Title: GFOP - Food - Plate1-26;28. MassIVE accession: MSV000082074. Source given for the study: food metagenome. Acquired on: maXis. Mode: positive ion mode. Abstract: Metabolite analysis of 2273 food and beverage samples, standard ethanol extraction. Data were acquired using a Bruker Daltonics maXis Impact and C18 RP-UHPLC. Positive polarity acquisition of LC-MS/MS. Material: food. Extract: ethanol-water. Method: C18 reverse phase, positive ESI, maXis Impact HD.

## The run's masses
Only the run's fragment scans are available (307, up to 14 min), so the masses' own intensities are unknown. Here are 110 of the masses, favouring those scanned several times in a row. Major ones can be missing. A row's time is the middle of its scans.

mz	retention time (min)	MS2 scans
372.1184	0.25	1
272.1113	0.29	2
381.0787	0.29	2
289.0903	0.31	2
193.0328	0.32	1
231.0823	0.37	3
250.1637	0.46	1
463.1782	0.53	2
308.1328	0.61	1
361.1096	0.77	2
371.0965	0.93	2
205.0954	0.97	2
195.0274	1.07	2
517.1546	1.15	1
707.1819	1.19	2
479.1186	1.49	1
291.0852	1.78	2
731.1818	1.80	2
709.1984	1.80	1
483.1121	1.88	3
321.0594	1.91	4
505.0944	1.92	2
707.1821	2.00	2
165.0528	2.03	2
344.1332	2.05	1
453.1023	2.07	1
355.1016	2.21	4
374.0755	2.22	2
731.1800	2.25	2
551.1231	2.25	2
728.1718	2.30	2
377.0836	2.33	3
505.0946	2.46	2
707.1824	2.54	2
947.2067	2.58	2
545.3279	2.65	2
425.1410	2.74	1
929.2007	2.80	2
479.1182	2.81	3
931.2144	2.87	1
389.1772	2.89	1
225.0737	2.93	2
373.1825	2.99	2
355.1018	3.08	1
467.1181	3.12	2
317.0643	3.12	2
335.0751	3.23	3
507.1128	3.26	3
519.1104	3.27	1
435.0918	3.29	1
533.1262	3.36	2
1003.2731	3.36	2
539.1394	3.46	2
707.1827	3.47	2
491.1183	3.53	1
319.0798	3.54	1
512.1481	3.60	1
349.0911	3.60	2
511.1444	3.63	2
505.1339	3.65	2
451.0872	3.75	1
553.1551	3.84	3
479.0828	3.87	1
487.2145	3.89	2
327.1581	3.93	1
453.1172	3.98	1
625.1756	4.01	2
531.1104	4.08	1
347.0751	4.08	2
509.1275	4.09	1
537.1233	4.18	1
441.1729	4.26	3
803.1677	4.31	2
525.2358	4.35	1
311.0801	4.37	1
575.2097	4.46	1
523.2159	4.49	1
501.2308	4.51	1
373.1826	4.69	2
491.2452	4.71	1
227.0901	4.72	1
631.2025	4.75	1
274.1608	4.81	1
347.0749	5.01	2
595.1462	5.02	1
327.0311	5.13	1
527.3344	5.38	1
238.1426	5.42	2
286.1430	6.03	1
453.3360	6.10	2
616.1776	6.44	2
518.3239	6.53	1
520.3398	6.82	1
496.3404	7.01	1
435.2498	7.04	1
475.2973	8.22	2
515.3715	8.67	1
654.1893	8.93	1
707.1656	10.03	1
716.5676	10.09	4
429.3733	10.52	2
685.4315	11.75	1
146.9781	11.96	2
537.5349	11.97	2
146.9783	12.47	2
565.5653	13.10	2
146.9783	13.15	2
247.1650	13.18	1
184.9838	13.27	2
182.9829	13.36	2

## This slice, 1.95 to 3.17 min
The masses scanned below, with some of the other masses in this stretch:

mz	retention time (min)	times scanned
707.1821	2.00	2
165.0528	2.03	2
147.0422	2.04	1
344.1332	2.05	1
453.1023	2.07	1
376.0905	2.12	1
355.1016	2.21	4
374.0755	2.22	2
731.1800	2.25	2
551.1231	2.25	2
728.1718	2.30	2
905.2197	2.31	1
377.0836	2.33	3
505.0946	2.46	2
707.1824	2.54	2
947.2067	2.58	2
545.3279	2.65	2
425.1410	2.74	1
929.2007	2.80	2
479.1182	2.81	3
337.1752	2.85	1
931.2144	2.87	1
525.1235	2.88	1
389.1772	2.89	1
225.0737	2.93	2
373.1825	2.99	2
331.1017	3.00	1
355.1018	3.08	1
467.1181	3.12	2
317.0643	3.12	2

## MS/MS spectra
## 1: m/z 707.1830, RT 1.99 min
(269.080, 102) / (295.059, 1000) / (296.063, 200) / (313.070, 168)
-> [M+H]+ of C32H34O18; a weak lead is O=C(OC1CC(O)(C(=O)O)CC(O)C1O)C1=Cc2cc(O)c(O)cc2C(c2ccc(O)c(O)c2)C1C(=O)OC1CC(O)(C(=O)O)CC(O)C1O or something close to it. Likely class: Aryltetralin lignans.
Peak formulas, by exact mass: 269.080 C16H13O4+ | 295.059 C17H11O5+ | 313.070 C17H13O6+
Possible structures for C32H34O18 [M+H]+ (probability): O=C(OC1CC(O)(C(=O)O)CC(O)C1O)C1=Cc2cc(O)c(O)cc2C(c2ccc(O)c(O)c2)C1C(=O)OC1CC(O)(C(=O)O)CC(O)C1O: 0.32 | O=C(C=Cc1cc(O)c2c(c1)C(c1ccc(O)c(O)c1)C(C(=O)OC1CC(O)(C(=O)O)CC(O)C1O)O2)OC1CC(O)(C(=O)O)CC(O)C1O: 0.04 | O=C(C=Cc1ccc(O)c2c1C(C(=O)OC1CC(O)(C(=O)O)CC(O)C1O)C(c1ccc(O)c(O)c1)O2)OC1CC(O)(C(=O)O)CC(O)C1O: 0.04 | O=C(C=Cc1cc(O)c2c(c1)C(C(=O)OC1CC(O)(C(=O)O)CC(O)C1O)C(c1ccc(O)c(O)c1)O2)OC1CC(O)(C(=O)O)CC(O)C1O: 0.03 | something else: 0.57

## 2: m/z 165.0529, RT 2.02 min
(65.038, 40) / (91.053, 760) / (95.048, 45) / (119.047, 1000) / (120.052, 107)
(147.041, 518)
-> Composition C9H9O3+; not identified further.
Peak formulas, by exact mass: 65.038 C5H5+ | 91.053 C7H7+ loss of C2H2O3 | 95.048 C6H7O+ loss of C3H2O2 | 119.047 C8H7O+ loss of CH2O2 | 147.041 C9H7O2+ loss of H2O

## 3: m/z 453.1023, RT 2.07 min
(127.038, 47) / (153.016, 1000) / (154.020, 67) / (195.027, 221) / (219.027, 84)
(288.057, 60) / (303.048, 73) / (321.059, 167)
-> Ion C20H21O12+, likely [M+H]+ of C20H20O12; structure open.
Peak formulas, by exact mass: 127.038 C6H7O3+ | 153.016 C7H5O4+ | 195.027 C9H7O5+ | 219.027 C11H7O5+ | 303.048 C15H11O7+ | 321.059 C15H13O8+
Possible structures for C20H20O12 [M+H]+ (probability): O=C1c2c(O)cc(O)cc2OC(c2cc(O)c(O)c(O)c2)C1OC1OC(CO)C(O)C1O (in silico): 0.10 | O=C1c2c(O)cc(O)cc2OC(c2cc(O)c(O)c(O)c2)C1OC1OCC(O)C(O)C1O: 0.09 | O=C1c2c(O)cc(OC3OCC(O)C(O)C3O)cc2OC(c2cc(O)c(O)c(O)c2)C1O (in silico): 0.07 | something else: 0.74

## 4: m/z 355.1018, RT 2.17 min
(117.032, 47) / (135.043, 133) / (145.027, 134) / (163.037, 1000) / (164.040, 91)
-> Putatively Chlorogenic Acid (C16H18O9, [M+H]+): O=C(C=Cc1ccc(O)c(O)c1)OC1CC(O)(C(=O)O)CC(O)C1O Ambiguous: Cryptochlorogenic acid (O=C(C=Cc1ccc(O)c(O)c1)OC1C(O)CC(O)(C(=O)O)CC1O) fits too. Class: Organic oxygen compounds / Organooxygen compounds.
Peak formulas, by exact mass: 117.032 C8H5O+ | 135.043 C8H7O2+ | 145.027 C9H5O2+ | 163.037 C9H7O3+

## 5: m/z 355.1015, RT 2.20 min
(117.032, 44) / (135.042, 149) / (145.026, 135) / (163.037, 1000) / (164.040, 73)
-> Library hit: Chlorogenic Acid; C16H18O9; [M+H]+; O=C(C=Cc1ccc(O)c(O)c1)OC1CC(O)(C(=O)O)CC(O)C1O. Alternative with the same formula: Cryptochlorogenic acid (O=C(C=Cc1ccc(O)c(O)c1)OC1C(O)CC(O)(C(=O)O)CC1O).
Peak formulas, by exact mass: 117.032 C8H5O+ | 135.042 C8H7O2+ | 145.026 C9H5O2+ | 163.037 C9H7O3+

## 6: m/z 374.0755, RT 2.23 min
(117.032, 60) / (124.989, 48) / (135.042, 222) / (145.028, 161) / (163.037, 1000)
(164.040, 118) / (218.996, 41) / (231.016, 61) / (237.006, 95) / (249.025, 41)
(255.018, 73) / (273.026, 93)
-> No confident formula. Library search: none.

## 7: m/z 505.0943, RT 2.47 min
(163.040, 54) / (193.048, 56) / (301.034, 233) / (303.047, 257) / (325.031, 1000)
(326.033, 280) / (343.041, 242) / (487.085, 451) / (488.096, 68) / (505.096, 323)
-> Ion C21H22NaO13+, likely [M+Na]+ of C21H22O13; structure open.
Peak formulas, by exact mass: 193.048 C10H9O4+ | 325.031 C15H10NaO7+

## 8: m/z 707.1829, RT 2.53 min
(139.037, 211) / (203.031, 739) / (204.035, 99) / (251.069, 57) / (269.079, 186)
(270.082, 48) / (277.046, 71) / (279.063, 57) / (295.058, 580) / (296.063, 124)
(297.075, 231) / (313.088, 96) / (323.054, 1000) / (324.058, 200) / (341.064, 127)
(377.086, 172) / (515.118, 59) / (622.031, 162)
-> Ion C32H35O18+, likely [M+H]+ of C32H34O18; structure open.
Peak formulas, by exact mass: 139.037 C7H7O3+ | 203.031 C11H7O4+ | 251.069 C16H11O3+ | 269.079 C16H13O4+ | 277.046 C17H9O4+ | 279.063 C17H11O4+ | 295.058 C17H11O5+ | 313.088 C14H17O8+ | 323.054 C18H11O6+ | 341.064 C18H13O7+
Possible structures for C32H34O18 [M+H]+ (probability): O=C(OC1CC(O)(C(=O)O)CC(O)C1O)C1=Cc2cc(O)c(O)cc2C(c2ccc(O)c(O)c2)C1C(=O)OC1CC(O)(C(=O)O)CC(O)C1O: 0.38 | O=C(C=Cc1ccc(O)c2c1C(C(=O)OC1CC(O)(C(=O)O)CC(O)C1O)C(c1ccc(O)c(O)c1)O2)OC1CC(O)(C(=O)O)CC(O)C1O: 0.12 | O=C(C=Cc1cc(O)c2c(c1)C(c1ccc(O)c(O)c1)C(C(=O)OC1CC(O)(C(=O)O)CC(O)C1O)O2)OC1CC(O)(C(=O)O)CC(O)C1O: 0.09 | O=C(C=Cc1cc(O)c2c(c1)C(C(=O)OC1CC(O)(C(=O)O)CC(O)C1O)C(c1ccc(O)c(O)c1)O2)OC1CC(O)(C(=O)O)CC(O)C1O: 0.05 | something else: 0.36

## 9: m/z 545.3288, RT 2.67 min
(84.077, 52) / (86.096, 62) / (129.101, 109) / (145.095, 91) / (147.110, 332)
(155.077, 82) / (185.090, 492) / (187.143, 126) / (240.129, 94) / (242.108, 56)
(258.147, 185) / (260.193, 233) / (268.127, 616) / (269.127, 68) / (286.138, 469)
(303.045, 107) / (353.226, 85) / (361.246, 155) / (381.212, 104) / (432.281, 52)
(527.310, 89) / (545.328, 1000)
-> Small ions: 147.110 C6H15N2O2+, 86.096 C5H12N+. No confident formula. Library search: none.

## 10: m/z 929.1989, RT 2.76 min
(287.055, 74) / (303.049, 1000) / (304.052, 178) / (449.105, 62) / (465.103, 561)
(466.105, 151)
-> Composition C42H41O24+; not identified further. Likely class: Flavonoids.
Peak formulas, by exact mass: 303.049 C15H11O7+

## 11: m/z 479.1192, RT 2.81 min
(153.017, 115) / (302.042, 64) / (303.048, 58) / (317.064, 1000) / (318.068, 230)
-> Composition C22H23O12+; not identified further. Likely class: Flavonoids.
Peak formulas, by exact mass: 153.017 C7H5O4+ | 303.048 C15H11O7+ | 317.064 C16H13O7+

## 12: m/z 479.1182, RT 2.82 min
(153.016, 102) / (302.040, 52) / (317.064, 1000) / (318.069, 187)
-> Composition C22H23O12+; not identified further. Likely class: Flavonoids.
Peak formulas, by exact mass: 153.016 C7H5O4+ | 317.064 C16H13O7+

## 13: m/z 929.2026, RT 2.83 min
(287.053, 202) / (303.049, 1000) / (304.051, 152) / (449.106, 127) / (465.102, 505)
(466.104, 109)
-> Composition C42H41O24+; not identified further. Likely class: Flavonoids.
Peak formulas, by exact mass: 287.053 C15H11O6+ | 303.049 C15H11O7+

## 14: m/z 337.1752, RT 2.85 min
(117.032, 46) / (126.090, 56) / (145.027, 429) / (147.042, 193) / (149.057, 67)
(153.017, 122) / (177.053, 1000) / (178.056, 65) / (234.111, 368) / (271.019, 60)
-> Ion C17H25N2O5+, likely [M+H]+ of C17H24N2O5; structure open.
Peak formulas, by exact mass: 117.032 C8H5O+ | 126.090 C7H12NO+ | 145.027 C9H5O2+ | 147.042 C9H7O2+ | 149.057 C9H9O2+ | 153.017 C7H5O4+ | 177.053 C10H9O3+ | 234.111 C13H16NO3+
Possible structures for C17H24N2O5 [M+H]+ (probability): COc1cc(C=CC(=O)NCCCNCCCC(=O)O)ccc1O (in silico): 0.21 | something else: 0.79

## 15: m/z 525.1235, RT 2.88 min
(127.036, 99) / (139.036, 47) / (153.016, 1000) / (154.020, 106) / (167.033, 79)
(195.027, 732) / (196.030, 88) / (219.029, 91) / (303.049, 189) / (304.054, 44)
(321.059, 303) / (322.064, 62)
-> Ion C23H25O14+, likely [M+H]+ of C23H24O14; structure open.
Peak formulas, by exact mass: 127.036 C6H7O3+ | 139.036 C7H7O3+ | 153.016 C7H5O4+ | 167.033 C8H7O4+ | 195.027 C9H7O5+ | 219.029 C11H7O5+ | 303.049 C15H11O7+ | 321.059 C15H13O8+

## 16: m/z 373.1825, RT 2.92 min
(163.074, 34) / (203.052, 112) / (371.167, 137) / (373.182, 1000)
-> Ion C16H30NaO8+, likely [M+Na]+ of C16H30O8; structure open. Likely class: Fatty Acyls. A better scan would help confirm this.
Peak formulas, by exact mass: 163.074 C10H11O2+ | 373.182 C16H30NaO8+ precursor

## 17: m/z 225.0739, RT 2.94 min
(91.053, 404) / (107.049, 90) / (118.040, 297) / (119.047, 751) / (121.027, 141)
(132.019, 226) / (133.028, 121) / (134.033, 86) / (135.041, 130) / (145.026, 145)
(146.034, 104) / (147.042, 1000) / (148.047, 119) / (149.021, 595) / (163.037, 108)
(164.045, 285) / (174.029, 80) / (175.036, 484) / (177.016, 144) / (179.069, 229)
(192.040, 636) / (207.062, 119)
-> Tentative: Sinapic acid (C11H12O5, [M+H]+), COc1cc(C=CC(=O)O)cc(OC)c1O, or a close isomer.
Peak formulas, by exact mass: 91.053 C7H7+ | 107.049 C7H7O+ | 119.047 C8H7O+ | 121.027 C7H5O2+ | 145.026 C9H5O2+ | 147.042 C9H7O2+ loss of C2H6O3 | 149.021 C8H5O3+ loss of C3H8O2 | 163.037 C9H7O3+ loss of C2H6O2 | 175.036 C10H7O3+ | 177.016 C9H5O4+ | 179.069 C10H11O3+ loss of CH2O2 | 207.062 C11H11O4+ loss of H2O

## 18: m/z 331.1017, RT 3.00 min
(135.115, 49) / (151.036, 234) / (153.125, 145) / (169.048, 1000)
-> Ion C14H19O9+, likely [M+H]+ of C14H18O9; structure open. Likely class: Organooxygen compounds.
Peak formulas, by exact mass: 135.115 C10H15+ | 151.036 C8H7O3+ | 153.125 C10H17O+ | 169.048 C8H9O4+
Possible structures for C14H18O9 [M+H]+ (probability): Phloracetophenone 4'-O-glucoside, CC(=O)c1c(O)cc(OC2OC(CO)C(O)C(O)C2O)cc1O: 0.08 | Myrciaphenone A, CC(=O)c1c(O)cc(O)cc1OC1OC(CO)C(O)C(O)C1O: 0.06 | something else: 0.86

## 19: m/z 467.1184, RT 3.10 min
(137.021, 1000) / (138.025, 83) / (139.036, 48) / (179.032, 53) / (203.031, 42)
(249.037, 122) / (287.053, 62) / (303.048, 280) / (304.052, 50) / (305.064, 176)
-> Composition C21H23O12+; not identified further.
Peak formulas, by exact mass: 137.021 C7H5O3+ | 139.036 C7H7O3+ | 179.032 C9H7O4+ | 203.031 C11H7O4+ | 249.037 C12H9O6+ | 287.053 C15H11O6+ | 303.048 C15H11O7+ | 305.064 C15H13O7+

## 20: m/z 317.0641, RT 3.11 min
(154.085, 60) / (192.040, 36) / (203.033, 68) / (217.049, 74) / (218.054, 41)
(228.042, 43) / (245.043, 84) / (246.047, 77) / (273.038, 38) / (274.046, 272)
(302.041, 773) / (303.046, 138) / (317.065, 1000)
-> C16H12O7, [M+H]+: Isorhamnetin or an isomer (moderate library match). COc1cc(-c2oc3cc(O)cc(O)c3c(=O)c2O)ccc1O Alternative with the same formula: Tamarixetin (COc1ccc(-c2oc3cc(O)cc(O)c3c(=O)c2O)cc1O). Compound class: Phenylpropanoids and polyketides / Flavonoids.
Peak formulas, by exact mass: 245.043 C13H9O5+ loss of C3H4O2 | 273.038 C14H9O6+ loss of C2H4O | 317.065 C16H13O7+ precursor

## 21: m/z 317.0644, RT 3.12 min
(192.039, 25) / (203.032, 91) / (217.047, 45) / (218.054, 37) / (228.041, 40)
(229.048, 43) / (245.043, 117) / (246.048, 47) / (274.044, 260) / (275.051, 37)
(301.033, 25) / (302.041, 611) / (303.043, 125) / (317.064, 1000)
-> Composition C16H13O7+; not identified further. Likely class: Flavonoids.
Peak formulas, by exact mass: 203.032 C11H7O4+ | 217.047 C12H9O4+ | 229.048 C13H9O4+ loss of C3H4O3 | 245.043 C13H9O5+ loss of C3H4O2 | 275.051 C14H11O6+ loss of C2H2O | 301.033 C15H9O7+ loss of CH4 | 317.064 C16H13O7+ precursor

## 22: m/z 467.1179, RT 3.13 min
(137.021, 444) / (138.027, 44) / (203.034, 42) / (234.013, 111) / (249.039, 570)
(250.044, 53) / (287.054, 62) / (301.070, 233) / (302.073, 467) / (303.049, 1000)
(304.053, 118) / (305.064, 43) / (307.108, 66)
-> Best ion formula, uncertain: C21H23O12+.
Peak formulas, by exact mass: 137.021 C7H5O3+ | 203.034 C11H7O4+ | 249.039 C12H9O6+ | 287.054 C15H11O6+ | 305.064 C15H13O7+

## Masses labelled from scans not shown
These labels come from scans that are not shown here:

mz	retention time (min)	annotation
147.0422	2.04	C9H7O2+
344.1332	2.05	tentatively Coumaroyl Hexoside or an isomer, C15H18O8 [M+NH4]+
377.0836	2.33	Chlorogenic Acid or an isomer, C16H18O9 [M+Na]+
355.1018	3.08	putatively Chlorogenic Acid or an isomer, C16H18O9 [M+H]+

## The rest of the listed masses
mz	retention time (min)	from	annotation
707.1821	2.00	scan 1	tentatively O=C(OC1CC(O)(C(=O)O)CC(O)C1O)C1=Cc2cc(O)c(O)cc2C(c2ccc(O)c(O)c2)C1C(=O)OC1CC(O)(C(=O)O)CC(O)C1O or an isomer, C32H34O18 [M+H]+
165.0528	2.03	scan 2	C9H9O3+
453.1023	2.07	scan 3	probably C20H20O12 [M+H]+
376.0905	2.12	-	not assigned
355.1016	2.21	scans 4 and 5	putatively Chlorogenic Acid or an isomer, C16H18O9 [M+H]+
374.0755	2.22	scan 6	not assigned
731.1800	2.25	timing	probably [2M+Na]+ of the molecule that gives 355.1016 (putatively Chlorogenic Acid or an isomer)
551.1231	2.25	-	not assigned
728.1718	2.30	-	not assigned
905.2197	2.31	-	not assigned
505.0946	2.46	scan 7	probably C21H22O13 [M+Na]+
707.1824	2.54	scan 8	probably C32H34O18 [M+H]+
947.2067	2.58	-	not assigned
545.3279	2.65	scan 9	not assigned
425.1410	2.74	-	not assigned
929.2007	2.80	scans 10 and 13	C42H41O24+
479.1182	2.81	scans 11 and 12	C22H23O12+
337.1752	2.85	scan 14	probably C17H24N2O5 [M+H]+
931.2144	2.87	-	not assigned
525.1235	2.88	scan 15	probably C23H24O14 [M+H]+
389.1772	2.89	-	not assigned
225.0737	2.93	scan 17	tentatively Sinapic acid or an isomer, C11H12O5 [M+H]+
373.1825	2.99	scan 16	probably C16H30O8 [M+Na]+
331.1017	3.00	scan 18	probably C14H18O9 [M+H]+
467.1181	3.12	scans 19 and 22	C21H23O12+
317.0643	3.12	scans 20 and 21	tentatively Isorhamnetin or an isomer, C16H12O7 [M+H]+

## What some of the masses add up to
- At 2.21 min, 2 masses probably come from one molecule, putatively Chlorogenic Acid or an isomer (C16H18O9): 355.1016 [M+H]+ and 731.1800 [2M+Na]+.